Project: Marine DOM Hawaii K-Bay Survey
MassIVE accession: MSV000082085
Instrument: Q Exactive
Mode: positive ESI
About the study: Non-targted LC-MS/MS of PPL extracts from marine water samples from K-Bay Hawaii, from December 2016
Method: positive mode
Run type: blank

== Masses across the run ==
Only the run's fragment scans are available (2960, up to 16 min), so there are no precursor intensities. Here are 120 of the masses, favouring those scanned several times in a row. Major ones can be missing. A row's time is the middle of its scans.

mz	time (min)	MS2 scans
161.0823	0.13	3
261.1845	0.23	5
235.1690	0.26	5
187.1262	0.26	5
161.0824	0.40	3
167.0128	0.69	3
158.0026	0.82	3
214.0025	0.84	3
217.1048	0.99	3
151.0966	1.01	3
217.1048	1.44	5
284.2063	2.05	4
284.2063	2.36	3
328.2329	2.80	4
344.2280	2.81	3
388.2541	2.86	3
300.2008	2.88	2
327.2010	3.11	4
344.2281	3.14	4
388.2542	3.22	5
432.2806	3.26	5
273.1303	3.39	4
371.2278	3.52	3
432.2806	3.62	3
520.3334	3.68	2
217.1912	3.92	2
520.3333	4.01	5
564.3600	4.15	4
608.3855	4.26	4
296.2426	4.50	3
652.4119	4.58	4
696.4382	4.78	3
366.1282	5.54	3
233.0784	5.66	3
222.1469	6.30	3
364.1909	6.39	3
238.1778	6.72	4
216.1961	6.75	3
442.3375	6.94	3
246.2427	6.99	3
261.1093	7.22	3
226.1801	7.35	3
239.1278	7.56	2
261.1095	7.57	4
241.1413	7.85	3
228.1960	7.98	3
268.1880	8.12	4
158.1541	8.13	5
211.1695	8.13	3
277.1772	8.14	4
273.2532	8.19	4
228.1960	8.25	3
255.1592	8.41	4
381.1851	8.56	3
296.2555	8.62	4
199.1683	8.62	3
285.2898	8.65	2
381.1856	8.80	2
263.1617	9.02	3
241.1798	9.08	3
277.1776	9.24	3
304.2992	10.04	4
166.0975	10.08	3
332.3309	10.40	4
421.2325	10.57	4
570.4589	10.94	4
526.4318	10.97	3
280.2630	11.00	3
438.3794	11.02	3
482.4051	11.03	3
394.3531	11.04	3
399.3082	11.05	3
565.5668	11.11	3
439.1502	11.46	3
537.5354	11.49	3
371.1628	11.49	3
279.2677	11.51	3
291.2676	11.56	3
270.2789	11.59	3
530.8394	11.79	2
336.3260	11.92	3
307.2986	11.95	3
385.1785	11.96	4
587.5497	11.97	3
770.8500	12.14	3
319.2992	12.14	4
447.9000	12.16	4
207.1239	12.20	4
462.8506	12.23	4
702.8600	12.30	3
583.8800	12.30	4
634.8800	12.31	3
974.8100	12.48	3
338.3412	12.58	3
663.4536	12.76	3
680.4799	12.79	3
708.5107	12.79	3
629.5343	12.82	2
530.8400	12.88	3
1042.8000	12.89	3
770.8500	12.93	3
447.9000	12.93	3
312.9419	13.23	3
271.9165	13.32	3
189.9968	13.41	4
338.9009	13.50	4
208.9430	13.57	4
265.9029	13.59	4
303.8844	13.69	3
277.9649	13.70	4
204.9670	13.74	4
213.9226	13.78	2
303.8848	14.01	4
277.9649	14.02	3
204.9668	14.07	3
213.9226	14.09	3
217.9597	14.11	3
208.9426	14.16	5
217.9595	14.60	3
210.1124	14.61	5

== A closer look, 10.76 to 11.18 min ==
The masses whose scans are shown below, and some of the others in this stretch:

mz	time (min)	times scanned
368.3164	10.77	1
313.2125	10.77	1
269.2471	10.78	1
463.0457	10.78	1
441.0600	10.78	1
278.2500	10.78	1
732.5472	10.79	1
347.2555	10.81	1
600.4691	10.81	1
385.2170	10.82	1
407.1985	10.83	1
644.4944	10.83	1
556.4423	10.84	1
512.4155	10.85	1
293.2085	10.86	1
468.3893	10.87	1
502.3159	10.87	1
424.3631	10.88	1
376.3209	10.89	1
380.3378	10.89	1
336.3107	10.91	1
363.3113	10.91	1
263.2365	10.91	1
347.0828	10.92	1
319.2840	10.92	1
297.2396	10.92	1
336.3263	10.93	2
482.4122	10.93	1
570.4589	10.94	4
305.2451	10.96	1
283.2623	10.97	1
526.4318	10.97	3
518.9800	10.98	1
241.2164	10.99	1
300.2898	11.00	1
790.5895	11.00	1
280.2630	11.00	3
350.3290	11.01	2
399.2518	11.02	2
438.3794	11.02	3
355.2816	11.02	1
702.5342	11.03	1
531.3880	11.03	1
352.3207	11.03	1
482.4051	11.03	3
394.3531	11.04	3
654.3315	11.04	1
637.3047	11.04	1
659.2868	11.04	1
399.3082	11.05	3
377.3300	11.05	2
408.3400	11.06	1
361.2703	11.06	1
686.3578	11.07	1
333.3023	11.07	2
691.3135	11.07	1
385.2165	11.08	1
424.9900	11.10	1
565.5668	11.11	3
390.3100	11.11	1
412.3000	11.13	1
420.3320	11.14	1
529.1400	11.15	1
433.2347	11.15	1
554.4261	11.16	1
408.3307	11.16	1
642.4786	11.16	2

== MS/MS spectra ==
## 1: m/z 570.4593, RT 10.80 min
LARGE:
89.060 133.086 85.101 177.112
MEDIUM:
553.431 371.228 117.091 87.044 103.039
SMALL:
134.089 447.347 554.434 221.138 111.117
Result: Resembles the [M+NH4]+ spectrum of Polidocanol (CCCCCCCCCCCCOCCOCCOCCOCCOCCOCCOCCOCCOCCO, m/z 600.4681); the precursor differs by -CH2O. That gives C29H60O9 ([M+NH4]+). Treat the relationship as a lead only.
Annotated peaks:
- 553.431 C29H61O9+ loss of NH3
- 371.228 C16H35O9+
- 221.138 C10H21O5+
- 177.112 C8H17O4+
- 133.086 C6H13O3+
- 117.091 C6H13O2+
- 111.117 C8H15+
- 89.060 C4H9O2+
- 87.044 C4H7O2+
- 85.101 C6H13+

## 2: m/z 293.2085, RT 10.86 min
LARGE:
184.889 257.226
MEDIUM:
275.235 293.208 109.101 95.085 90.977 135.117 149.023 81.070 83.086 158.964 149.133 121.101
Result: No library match. Formula: undetermined. Fragments with one fitting formula: 109.101 C8H13+, 95.085 C7H11+, 83.086 C6H11+, 81.070 C6H9+.

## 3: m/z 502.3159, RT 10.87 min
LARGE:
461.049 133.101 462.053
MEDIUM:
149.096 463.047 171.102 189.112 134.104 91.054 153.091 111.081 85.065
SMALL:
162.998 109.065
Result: Ion formula C29H44NO6+; adduct and structure open. Much of the strong signal is not assigned to this ion.

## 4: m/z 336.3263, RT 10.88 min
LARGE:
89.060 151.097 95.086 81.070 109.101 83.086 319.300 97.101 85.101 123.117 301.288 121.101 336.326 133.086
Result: Tentative composition C22H42NO+. Estimated probability 0.87.
Annotated peaks:
- 336.326 C22H42NO+ (precursor)
- 319.300 C22H39O+ loss of NH3
- 301.288 C22H37+ loss of H2O + NH3
- 123.117 C9H15+
- 121.101 C9H13+
- 109.101 C8H13+
- 97.101 C7H13+
- 95.086 C7H11+
- 85.101 C6H13+
- 83.086 C6H11+
- 81.070 C6H9+

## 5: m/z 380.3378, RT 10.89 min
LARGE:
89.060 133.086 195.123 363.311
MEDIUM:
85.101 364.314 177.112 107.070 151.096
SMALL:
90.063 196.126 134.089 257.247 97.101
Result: Likely 3,6,9,12-Tetraoxatetracosan-1-ol, CCCCCCCCCCCCOCCOCCOCCOCCO or a close isomer (C20H42O5, [M+NH4]+). Estimated probability 0.82. Class: Organooxygen compounds.
Annotated peaks:
- 363.311 C20H43O5+ loss of NH3
- 195.123 C8H19O5+
- 151.096 C6H15O4+
- 107.070 C4H11O3+
- 85.101 C6H13+

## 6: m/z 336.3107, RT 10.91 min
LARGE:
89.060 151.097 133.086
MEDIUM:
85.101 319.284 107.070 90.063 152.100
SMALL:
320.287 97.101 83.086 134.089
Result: Likely Triethylene Glycol Monododecyl Ether, CCCCCCCCCCCCOCCOCCOCCO or a close isomer (C18H38O4, [M+NH4]+). Estimated probability 0.72. Class: Organooxygen compounds.
Annotated peaks:
- 319.284 C18H39O4+ loss of NH3
- 151.097 C6H15O4+
- 107.070 C4H11O3+
- 85.101 C6H13+

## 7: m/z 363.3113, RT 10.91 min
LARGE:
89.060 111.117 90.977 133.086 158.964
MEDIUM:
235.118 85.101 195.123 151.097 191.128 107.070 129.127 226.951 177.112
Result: Elutes with scan 5, and the two masses fit one molecule, C20H42O5, as [M+NH4]+ there and [M+H]+ here. So this ion is probably C20H43O5+.
Annotated peaks:
- 195.123 C8H19O5+
- 191.128 C9H19O4+
- 151.097 C6H15O4+
- 129.127 C8H17O+
- 111.117 C8H15+
- 107.070 C4H11O3+
- 85.101 C6H13+

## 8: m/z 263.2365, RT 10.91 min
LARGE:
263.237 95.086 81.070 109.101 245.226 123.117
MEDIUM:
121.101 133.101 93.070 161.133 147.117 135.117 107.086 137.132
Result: Ion formula C18H31O+; adduct and structure open. Estimated probability 1.00. Class: Fatty Acyls.
Annotated peaks:
- 263.237 C18H31O+ (precursor)
- 245.226 C18H29+ loss of H2O
- 161.133 C12H17+
- 147.117 C11H15+
- 137.132 C10H17+
- 135.117 C10H15+
- 133.101 C10H13+
- 123.117 C9H15+
- 121.101 C9H13+
- 109.101 C8H13+
- 107.086 C8H11+
- 95.086 C7H11+
- 93.070 C7H9+
- 81.070 C6H9+

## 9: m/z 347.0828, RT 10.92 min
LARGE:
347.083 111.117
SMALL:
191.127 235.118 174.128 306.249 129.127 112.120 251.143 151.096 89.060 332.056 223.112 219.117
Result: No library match. Formula: undetermined. Fragments with one fitting formula: 111.117 C8H15+, 89.060 C4H9O2+.

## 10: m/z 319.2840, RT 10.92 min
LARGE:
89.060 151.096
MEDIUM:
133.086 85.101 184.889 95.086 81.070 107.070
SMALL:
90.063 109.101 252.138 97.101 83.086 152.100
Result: Elutes with scan 6, and the two masses fit one molecule, C18H38O4, as [M+NH4]+ there and [M+H]+ here. Tentative: Triethylene Glycol Monododecyl Ether (C18H38O4, [M+H]+), CCCCCCCCCCCCOCCOCCOCCO, or a close isomer. The spectrum does not place double bonds or branches.
Annotated peaks:
- 151.096 C6H15O4+
- 107.070 C4H11O3+
- 97.101 C7H13+
- 85.101 C6H13+

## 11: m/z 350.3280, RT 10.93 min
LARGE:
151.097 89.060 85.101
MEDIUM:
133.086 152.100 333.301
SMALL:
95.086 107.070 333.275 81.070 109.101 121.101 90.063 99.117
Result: Ion C19H44NO4+, likely [M+NH4]+ of C19H40O4; structure open. Estimated probability 0.92. Class: Organooxygen compounds.
Annotated peaks:
- 333.301 C19H41O4+ loss of NH3
- 151.097 C6H15O4+
- 109.101 C8H13+
- 107.070 C4H11O3+
- 95.086 C7H11+
- 85.101 C6H13+
- 81.070 C6H9+
Possible structures for C19H40O4 [M+NH4]+ (probability):
- 2-[2-(2-tridecoxyethoxy)ethoxy]ethanol, CCCCCCCCCCCCCOCCOCCOCCO (0.50)
- 2-[2-(2-tridecan-2-yloxyethoxy)ethoxy]ethanol, CCCCCCCCCCCC(C)OCCOCCOCCO (0.09)
- not listed (0.41)

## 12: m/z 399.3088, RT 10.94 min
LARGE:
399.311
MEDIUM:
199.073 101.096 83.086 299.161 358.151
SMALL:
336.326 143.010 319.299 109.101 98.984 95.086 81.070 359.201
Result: Ion formula C21H44NaO5+; adduct and structure open. Another ion of the same compound would help confirm this.

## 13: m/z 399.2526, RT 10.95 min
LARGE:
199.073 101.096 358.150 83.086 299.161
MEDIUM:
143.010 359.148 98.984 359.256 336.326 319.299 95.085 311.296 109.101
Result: Likely Tri(butoxyethyl)phosphate, CCCCOCCOP(=O)(OCCOCCCC)OCCOCCCC (C18H39O7P, [M+H]+). Estimated probability 0.82. Class: Organic phosphoric acids and derivatives.
Annotated peaks:
- 299.161 C12H28O6P+
- 199.073 C6H16O5P+
- 143.010 C2H8O5P+
- 109.101 C8H13+
- 101.096 C6H13O+
- 98.984 H4O4P+
- 95.085 C7H11+
- 83.086 C6H11+
Possible structures for C18H39O7P [M+H]+ (probability):
- Tri(butoxyethyl)phosphate, CCCCOCCOP(=O)(OCCOCCCC)OCCOCCCC (0.82)
- not listed (0.18)

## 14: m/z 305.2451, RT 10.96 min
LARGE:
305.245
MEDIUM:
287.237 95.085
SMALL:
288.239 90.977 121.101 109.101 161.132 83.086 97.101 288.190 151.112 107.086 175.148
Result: Ion formula C18H34NaO2+; adduct and structure open. Another ion of the same compound would help confirm this. Estimated probability 0.98.
Annotated peaks:
- 305.245 C18H34NaO2+ (precursor)
- 161.132 C12H17+
- 151.112 C10H15O+
- 121.101 C9H13+
- 109.101 C8H13+
- 107.086 C8H11+
- 97.101 C7H13+
- 95.085 C7H11+
- 83.086 C6H11+

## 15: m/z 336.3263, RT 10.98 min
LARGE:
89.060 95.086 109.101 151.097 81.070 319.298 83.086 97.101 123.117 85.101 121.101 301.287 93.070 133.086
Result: Tentative composition C22H42NO+. Estimated probability 0.87.
Annotated peaks:
- 319.298 C22H39O+ loss of NH3
- 123.117 C9H15+
- 121.101 C9H13+
- 109.101 C8H13+
- 97.101 C7H13+
- 95.086 C7H11+
- 93.070 C7H9+
- 85.101 C6H13+
- 83.086 C6H11+
- 81.070 C6H9+

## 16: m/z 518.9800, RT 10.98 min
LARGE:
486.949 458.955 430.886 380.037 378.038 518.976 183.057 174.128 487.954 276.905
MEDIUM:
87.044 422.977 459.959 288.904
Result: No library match. Formula: undetermined. Fragments with one fitting formula: 174.128 C12H16N+, 87.044 C4H7O2+.

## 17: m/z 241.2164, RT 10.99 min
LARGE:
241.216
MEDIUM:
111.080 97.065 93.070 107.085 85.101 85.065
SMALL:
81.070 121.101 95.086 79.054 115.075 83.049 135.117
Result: Ion C15H29O2+, likely [M+H]+ of C15H28O2; structure open. Estimated probability 0.94.
Annotated peaks:
- 241.216 C15H29O2+ (precursor)
- 121.101 C9H13+
- 115.075 C6H11O2+
- 111.080 C7H11O+
- 107.085 C8H11+
- 97.065 C6H9O+
- 95.086 C7H11+
- 93.070 C7H9+
- 85.101 C6H13+
- 85.065 C5H9O+
- 83.049 C5H7O+
- 81.070 C6H9+
- 79.054 C6H7+
Possible structures for C15H28O2 [M+H]+ (probability):
- pentadecane-2,5-dione, CCCCCCCCCCC(=O)CCC(C)=O (0.15)
- not listed (0.85)

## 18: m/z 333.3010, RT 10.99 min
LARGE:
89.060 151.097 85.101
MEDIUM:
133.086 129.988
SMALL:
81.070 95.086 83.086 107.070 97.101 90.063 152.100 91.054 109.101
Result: Elutes with scan 11, and together they fit one molecule, C19H40O4, as [M+NH4]+ there and [M+H]+ here. Tentatively 2-[2-(2-tridecoxyethoxy)ethoxy]ethanol, CCCCCCCCCCCCCOCCOCCOCCO or a related isomer (C19H40O4, [M+H]+). Estimated probability 0.62. Class: Organooxygen compounds.
Annotated peaks:
- 151.097 C6H15O4+
- 107.070 C4H11O3+
- 95.086 C7H11+
- 85.101 C6H13+
- 83.086 C6H11+
- 81.070 C6H9+

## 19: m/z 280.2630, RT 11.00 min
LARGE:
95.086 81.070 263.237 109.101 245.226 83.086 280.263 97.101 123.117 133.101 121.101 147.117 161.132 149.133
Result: Probably FA 18:2 amide, C18H33NO, as [M+H]+. Estimated probability 0.79.
Annotated peaks:
- 280.263 C18H34NO+ (precursor)
- 263.237 C18H31O+ loss of NH3
- 245.226 C18H29+ loss of H2O + NH3
- 149.133 C11H17+
- 147.117 C11H15+
- 133.101 C10H13+
- 123.117 C9H15+
- 121.101 C9H13+
- 109.101 C8H13+
- 97.101 C7H13+
- 95.086 C7H11+
- 83.086 C6H11+
- 81.070 C6H9+

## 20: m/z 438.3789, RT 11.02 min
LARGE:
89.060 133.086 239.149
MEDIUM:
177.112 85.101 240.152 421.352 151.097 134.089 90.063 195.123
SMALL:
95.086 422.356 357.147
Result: Ion C23H52NO6+, likely [M+NH4]+ of C23H48O6; structure open. Estimated probability 0.99. Class: Organooxygen compounds.
Annotated peaks:
- 421.352 C23H49O6+ loss of NH3
- 239.149 C10H23O6+
- 195.123 C8H19O5+
- 151.097 C6H15O4+
- 85.101 C6H13+

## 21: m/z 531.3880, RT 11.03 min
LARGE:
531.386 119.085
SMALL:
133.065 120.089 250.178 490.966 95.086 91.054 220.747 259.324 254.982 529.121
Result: Ion C27H56NaO8+, likely [M+Na]+ of C27H56O8; structure open. Estimated probability 0.92. Class: Organooxygen compounds. Another ion of the same compound would help confirm this.
Annotated peaks:
- 531.386 C27H56NaO8+ (precursor)
- 133.065 C9H9O+
- 119.085 C9H11+

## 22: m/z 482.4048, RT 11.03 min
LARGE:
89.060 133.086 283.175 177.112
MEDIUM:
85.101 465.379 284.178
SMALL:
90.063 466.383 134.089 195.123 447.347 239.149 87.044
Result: Ion C25H56NO7+, likely [M+NH4]+ of C25H52O7; structure open. Estimated probability 0.86. Class: Organooxygen compounds.
Annotated peaks:
- 465.379 C25H53O7+ loss of NH3
- 283.175 C12H27O7+
- 85.101 C6H13+
Possible structures for C25H52O7 [M+NH4]+ (probability):
- CCCCCCCCCCCCCOCCOCCOCCOCCOCCOCCO (0.27)
- CCCCCCCCCCCC(C)OCCOCCOCCOCCOCCOCCO (in silico) (0.08)
- not listed (0.65)

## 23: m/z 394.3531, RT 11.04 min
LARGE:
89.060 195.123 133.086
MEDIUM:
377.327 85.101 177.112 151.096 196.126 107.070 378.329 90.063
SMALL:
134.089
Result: Ion C21H48NO5+, likely [M+NH4]+ of C21H44O5; structure open. Estimated probability 0.97. Class: Organooxygen compounds.
Annotated peaks:
- 377.327 C21H45O5+ loss of NH3
- 195.123 C8H19O5+
- 151.096 C6H15O4+
- 107.070 C4H11O3+
- 85.101 C6H13+

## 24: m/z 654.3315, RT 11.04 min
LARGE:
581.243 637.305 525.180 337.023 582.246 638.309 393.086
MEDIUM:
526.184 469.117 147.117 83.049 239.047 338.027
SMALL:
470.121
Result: Tentatively CC(C)(C)c1ccc(OP2(=O)OCC3(CO2)COP(=O)(Oc2ccc(C(C)(C)C)cc2C(C)(C)C)OC3)c(C(C)(C)C)c1 (C33H50O8P2, [M+NH4]+). Estimated probability 0.64.
Annotated peaks:
- 637.305 C33H51O8P2+ loss of NH3
- 581.243 C29H43O8P2+ loss of C4H11N
- 525.180 C25H35O8P2+
- 469.117 C21H27O8P2+
- 393.086 C15H23O8P2+
- 337.023 C11H15O8P2+
- 239.047 C11H12O4P+
- 147.117 C11H15+
- 83.049 C5H7O+
Possible structures for C33H50O8P2 [M+NH4]+ (probability):
- CC(C)(C)c1ccc(OP2(=O)OCC3(CO2)COP(=O)(Oc2ccc(C(C)(C)C)cc2C(C)(C)C)OC3)c(C(C)(C)C)c1 (0.64)
- not listed (0.36)

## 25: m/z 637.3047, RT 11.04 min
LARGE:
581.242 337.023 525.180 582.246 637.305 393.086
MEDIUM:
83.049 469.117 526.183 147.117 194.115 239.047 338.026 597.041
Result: Comes out with scan 24, and together they fit one molecule, C33H50O8P2, as [M+NH4]+ there and [M+H]+ here. So this ion is probably C33H51O8P2+.
Annotated peaks:
- 637.305 C33H51O8P2+ (precursor)
- 581.242 C29H43O8P2+ loss of C4H8
- 525.180 C25H35O8P2+
- 469.117 C21H27O8P2+
- 393.086 C15H23O8P2+
- 337.023 C11H15O8P2+
- 239.047 C11H12O4P+
- 147.117 C11H15+
- 83.049 C5H7O+

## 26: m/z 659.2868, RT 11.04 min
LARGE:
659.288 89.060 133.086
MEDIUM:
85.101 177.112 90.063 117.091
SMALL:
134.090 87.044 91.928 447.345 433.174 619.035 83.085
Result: Appears at about the same time as scan 24, and the two masses fit one molecule, C33H50O8P2, as [M+NH4]+ there and [M+Na]+ here. Tentatively CC(C)(C)c1ccc(OP2(=O)OCC3(CO2)COP(=O)(Oc2ccc(C(C)(C)C)cc2C(C)(C)C)OC3)c(C(C)(C)C)c1 (C33H50O8P2, [M+Na]+). Another ion of the same compound would help confirm this. Estimated probability 0.60.
Annotated peaks:
- 659.288 C33H50NaO8P2+ (precursor)
- 117.091 C6H13O2+
- 87.044 C4H7O2+
- 85.101 C6H13+

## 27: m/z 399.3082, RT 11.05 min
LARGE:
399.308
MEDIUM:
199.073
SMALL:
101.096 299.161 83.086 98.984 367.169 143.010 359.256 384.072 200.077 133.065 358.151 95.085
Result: Appears at about the same time as scan 23, and the two masses fit one molecule, C21H44O5, as [M+NH4]+ there and [M+Na]+ here. That would make the ion C21H44NaO5+.

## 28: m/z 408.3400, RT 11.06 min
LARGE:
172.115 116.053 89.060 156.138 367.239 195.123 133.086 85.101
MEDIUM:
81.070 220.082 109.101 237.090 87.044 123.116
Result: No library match. Formula: undetermined. Fragments with one fitting formula: 123.116 C9H15+, 109.101 C8H13+, 89.060 C4H9O2+, 87.044 C4H7O2+, 85.101 C6H13+, 81.070 C6H9+.

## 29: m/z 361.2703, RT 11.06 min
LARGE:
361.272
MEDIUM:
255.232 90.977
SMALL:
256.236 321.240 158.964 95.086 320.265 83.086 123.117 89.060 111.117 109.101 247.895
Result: Tentative composition C21H38NaO3+. Another ion of the same compound would help confirm this. Estimated probability 0.59.
Annotated peaks:
- 361.272 C21H38NaO3+ (precursor)
- 321.240 C18H34NaO3+ loss of C3H4
- 255.232 C16H31O2+
- 123.117 C9H15+
- 111.117 C8H15+
- 109.101 C8H13+
- 95.086 C7H11+
- 83.086 C6H11+

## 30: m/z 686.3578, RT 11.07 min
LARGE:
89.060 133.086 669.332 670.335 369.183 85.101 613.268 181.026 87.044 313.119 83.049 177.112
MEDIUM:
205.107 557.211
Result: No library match. Candidate ion formulas, none certain: C28H57NNaO16+ 0.12. Precursor loses NH3 to 669.332. Fragments with one fitting formula: 89.060 C4H9O2+, 87.044 C4H7O2+, 85.101 C6H13+, 83.049 C5H7O+.

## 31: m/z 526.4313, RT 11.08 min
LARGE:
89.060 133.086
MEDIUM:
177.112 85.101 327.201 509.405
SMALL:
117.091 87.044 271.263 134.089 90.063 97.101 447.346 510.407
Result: Comes out with scan 21, and together they fit one molecule, C27H56O8, as [M+Na]+ there and [M+NH4]+ here. The ion is then C27H60NO8+.
Annotated peaks:
- 509.405 C27H57O8+ loss of NH3
- 327.201 C14H31O8+
- 271.263 C17H35O2+
- 117.091 C6H13O2+
- 97.101 C7H13+
- 87.044 C4H7O2+
- 85.101 C6H13+
Possible structures for C27H56O8 [M+NH4]+ (probability):
- CCCCCCCCCCCCCOCCOCCOCCOCCOCCOCCOCCO (0.19)
- CCCCCCCCCCCC(C)OCCOCCOCCOCCOCCOCCOCCO (in silico) (0.10)
- not listed (0.71)

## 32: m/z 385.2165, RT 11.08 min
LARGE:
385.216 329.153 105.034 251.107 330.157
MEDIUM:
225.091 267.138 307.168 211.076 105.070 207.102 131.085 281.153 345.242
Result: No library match. Candidate ion formulas, none certain: C27H29O2+ 0.34. Precursor loses C4H8 to 329.153, C6H6 to 307.168. Fragments with one fitting formula: 131.085 C10H11+, 105.070 C8H9+.

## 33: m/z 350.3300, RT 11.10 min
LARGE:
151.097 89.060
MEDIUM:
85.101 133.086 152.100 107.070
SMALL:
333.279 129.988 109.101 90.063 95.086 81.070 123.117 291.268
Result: Elutes with scan 18, and together they fit one molecule, C19H40O4, as [M+H]+ there and [M+NH4]+ here. Without that clue: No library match. Formula: undetermined. Fragments with one fitting formula: 107.070 C4H11O3+, 89.060 C4H9O2+, 85.101 C6H13+.

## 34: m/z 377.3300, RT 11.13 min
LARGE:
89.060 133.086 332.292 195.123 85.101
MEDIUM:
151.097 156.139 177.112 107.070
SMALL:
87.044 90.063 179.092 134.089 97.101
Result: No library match. Formula: undetermined. Fragments with one fitting formula: 156.139 C9H18NO+, 107.070 C4H11O3+, 89.060 C4H9O2+, 85.101 C6H13+.

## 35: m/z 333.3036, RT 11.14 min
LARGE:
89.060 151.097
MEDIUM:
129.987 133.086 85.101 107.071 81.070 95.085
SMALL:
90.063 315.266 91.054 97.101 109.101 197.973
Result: This mass peaks at the same time as that of scan 11, and the two masses fit one molecule, C19H40O4, as [M+NH4]+ there and [M+H]+ here. From this scan alone: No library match. Formula: undetermined. Fragments with one fitting formula: 133.086 C6H13O3+, 107.071 C4H11O3+, 95.085 C7H11+, 89.060 C4H9O2+, 85.101 C6H13+, 81.070 C6H9+.

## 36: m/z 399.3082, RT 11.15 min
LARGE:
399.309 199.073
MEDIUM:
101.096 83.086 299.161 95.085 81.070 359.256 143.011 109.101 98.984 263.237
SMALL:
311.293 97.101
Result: Comes out with scan 23, and the two masses fit one molecule, C21H44O5, as [M+NH4]+ there and [M+Na]+ here. From this scan alone: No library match. Formula: undetermined. Fragments with one fitting formula: 109.101 C8H13+, 97.101 C7H13+, 95.085 C7H11+, 83.086 C6H11+, 81.070 C6H9+.

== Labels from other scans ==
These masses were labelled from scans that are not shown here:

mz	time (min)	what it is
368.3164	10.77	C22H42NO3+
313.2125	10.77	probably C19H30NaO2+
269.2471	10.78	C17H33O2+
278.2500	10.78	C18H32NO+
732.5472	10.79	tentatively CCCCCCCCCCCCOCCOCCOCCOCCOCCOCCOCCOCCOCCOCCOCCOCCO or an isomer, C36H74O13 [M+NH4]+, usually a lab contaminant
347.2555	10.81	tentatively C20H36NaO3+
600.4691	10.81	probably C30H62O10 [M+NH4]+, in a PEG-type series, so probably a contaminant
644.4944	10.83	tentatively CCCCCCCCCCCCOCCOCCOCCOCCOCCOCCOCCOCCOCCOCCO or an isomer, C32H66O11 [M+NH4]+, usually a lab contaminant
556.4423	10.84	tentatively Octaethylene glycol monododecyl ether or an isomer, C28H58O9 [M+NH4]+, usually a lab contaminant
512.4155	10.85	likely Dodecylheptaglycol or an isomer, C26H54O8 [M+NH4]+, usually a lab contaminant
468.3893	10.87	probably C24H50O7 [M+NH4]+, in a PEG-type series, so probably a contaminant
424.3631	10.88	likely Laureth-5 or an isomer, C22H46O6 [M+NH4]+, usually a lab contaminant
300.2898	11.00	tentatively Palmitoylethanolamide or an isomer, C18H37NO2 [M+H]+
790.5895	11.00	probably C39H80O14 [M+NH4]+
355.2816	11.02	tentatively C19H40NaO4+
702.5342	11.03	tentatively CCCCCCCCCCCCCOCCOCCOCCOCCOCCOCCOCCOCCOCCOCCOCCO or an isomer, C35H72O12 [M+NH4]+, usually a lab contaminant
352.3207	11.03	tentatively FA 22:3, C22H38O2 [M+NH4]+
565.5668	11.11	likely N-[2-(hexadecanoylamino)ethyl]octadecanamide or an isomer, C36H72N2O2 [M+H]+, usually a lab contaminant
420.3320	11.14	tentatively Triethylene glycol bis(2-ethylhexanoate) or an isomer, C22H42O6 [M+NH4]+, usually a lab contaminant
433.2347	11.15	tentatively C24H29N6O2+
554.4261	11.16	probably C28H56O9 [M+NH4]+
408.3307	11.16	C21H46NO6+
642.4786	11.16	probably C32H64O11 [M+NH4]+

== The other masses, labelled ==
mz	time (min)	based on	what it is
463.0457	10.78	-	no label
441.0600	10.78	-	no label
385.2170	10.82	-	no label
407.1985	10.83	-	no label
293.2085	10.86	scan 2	no label
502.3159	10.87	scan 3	probably C29H44NO6+ (the spectrum may be mixed)
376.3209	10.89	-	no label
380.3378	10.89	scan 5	likely 3,6,9,12-Tetraoxatetracosan-1-ol or an isomer, C20H42O5 [M+NH4]+, usually a lab contaminant
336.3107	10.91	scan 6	likely Triethylene Glycol Monododecyl Ether or an isomer, C18H38O4 [M+NH4]+, usually a lab contaminant
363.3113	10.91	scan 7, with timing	probably [M+H]+ of the molecule that gives 380.3378 (likely 3,6,9,12-Tetraoxatetracosan-1-ol or an isomer), usually a lab contaminant
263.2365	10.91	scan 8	C18H31O+
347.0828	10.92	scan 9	no label
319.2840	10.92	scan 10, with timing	probably [M+H]+ of the molecule that gives 336.3107 (likely Triethylene Glycol Monododecyl Ether or an isomer), usually a lab contaminant
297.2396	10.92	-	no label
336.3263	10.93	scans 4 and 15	tentatively C22H42NO+
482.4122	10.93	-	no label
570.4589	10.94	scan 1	probably C29H60O9 [M+NH4]+, in a PEG-type series, so probably a contaminant
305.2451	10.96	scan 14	probably C18H34NaO2+
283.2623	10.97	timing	probably [M+H-NH3]+ of the molecule that gives 300.2898 (tentatively Palmitoylethanolamide or an isomer)
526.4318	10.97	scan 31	probably C27H56O8 [M+NH4]+, in a PEG-type series, so probably a contaminant
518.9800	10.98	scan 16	no label
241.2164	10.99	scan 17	probably C15H28O2 [M+H]+
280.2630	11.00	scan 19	likely FA 18:2 amide, C18H33NO [M+H]+
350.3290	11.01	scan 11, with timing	probably [M+NH4]+ of the molecule that gives 333.3023 (tentatively 2-[2-(2-tridecoxyethoxy)ethoxy]ethanol or an isomer), usually a lab contaminant
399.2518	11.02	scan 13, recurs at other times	likely Tri(butoxyethyl)phosphate, C18H39O7P [M+H]+, usually a lab contaminant (perhaps background, or a peak's tail)
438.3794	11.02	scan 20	probably C23H48O6 [M+NH4]+, in a PEG-type series, so probably a contaminant
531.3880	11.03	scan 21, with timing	probably [M+Na]+ of the molecule that gives 526.4318 (C27H56O8), in a PEG-type series, so probably a contaminant
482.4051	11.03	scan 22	probably C25H52O7 [M+NH4]+, in a PEG-type series, so probably a contaminant
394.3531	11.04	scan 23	probably C21H44O5 [M+NH4]+, in a PEG-type series, so probably a contaminant
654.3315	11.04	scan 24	tentatively CC(C)(C)c1ccc(OP2(=O)OCC3(CO2)COP(=O)(Oc2ccc(C(C)(C)C)cc2C(C)(C)C)OC3)c(C(C)(C)C)c1, C33H50O8P2 [M+NH4]+, usually a lab contaminant
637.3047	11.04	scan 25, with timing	probably [M+H]+ of the molecule that gives 654.3315 (C33H50O8P2), usually a lab contaminant
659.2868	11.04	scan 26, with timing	probably [M+Na]+ of the molecule that gives 654.3315 (C33H50O8P2), usually a lab contaminant
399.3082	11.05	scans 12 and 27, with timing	probably [M+Na]+ of the molecule that gives 394.3531 (C21H44O5), in a PEG-type series, so probably a contaminant
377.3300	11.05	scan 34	no label
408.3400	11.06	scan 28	no label
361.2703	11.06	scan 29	tentatively C21H38NaO3+
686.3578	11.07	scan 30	no label
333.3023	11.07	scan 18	tentatively 2-[2-(2-tridecoxyethoxy)ethoxy]ethanol or an isomer, C19H40O4 [M+H]+, usually a lab contaminant
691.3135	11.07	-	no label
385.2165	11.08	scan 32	no label
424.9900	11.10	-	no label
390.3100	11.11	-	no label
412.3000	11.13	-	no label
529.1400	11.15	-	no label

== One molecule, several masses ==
- At 10.89 min, 2 masses probably come from one molecule, likely 3,6,9,12-Tetraoxatetracosan-1-ol or an isomer (C20H42O5), usually a lab contaminant: 380.3378 [M+NH4]+ and 363.3113 [M+H]+.
- At 10.91 min, 2 masses probably come from one molecule, likely Triethylene Glycol Monododecyl Ether or an isomer (C18H38O4), usually a lab contaminant: 336.3107 [M+NH4]+ and 319.2840 [M+H]+.
- At 10.97 min, 2 masses probably come from one molecule, C27H56O8, in a PEG-type series, so probably a contaminant: 526.4318 [M+NH4]+ and 531.3880 [M+Na]+.
- At 11.00 min, 2 masses probably come from one molecule, tentatively Palmitoylethanolamide or an isomer (C18H37NO2): 300.2898 [M+H]+ and 283.2623 [M+H-NH3]+.
- At 11.04 min, 2 masses probably come from one molecule, C21H44O5, in a PEG-type series, so probably a contaminant: 394.3531 [M+NH4]+ and 399.3082 [M+Na]+.
- At 11.04 min, 3 masses probably come from one molecule, tentatively CC(C)(C)c1ccc(OP2(=O)OCC3(CO2)COP(=O)(Oc2ccc(C(C)(C)C)cc2C(C)(C)C)OC3)c(C(C)(C)C)c1 (C33H50O8P2), usually a lab contaminant: 654.3315 [M+NH4]+, 637.3047 [M+H]+ and 659.2868 [M+Na]+.
- At 11.07 min, 2 masses probably come from one molecule, tentatively 2-[2-(2-tridecoxyethoxy)ethoxy]ethanol or an isomer (C19H40O4), usually a lab contaminant: 333.3023 [M+H]+ and 350.3290 [M+NH4]+.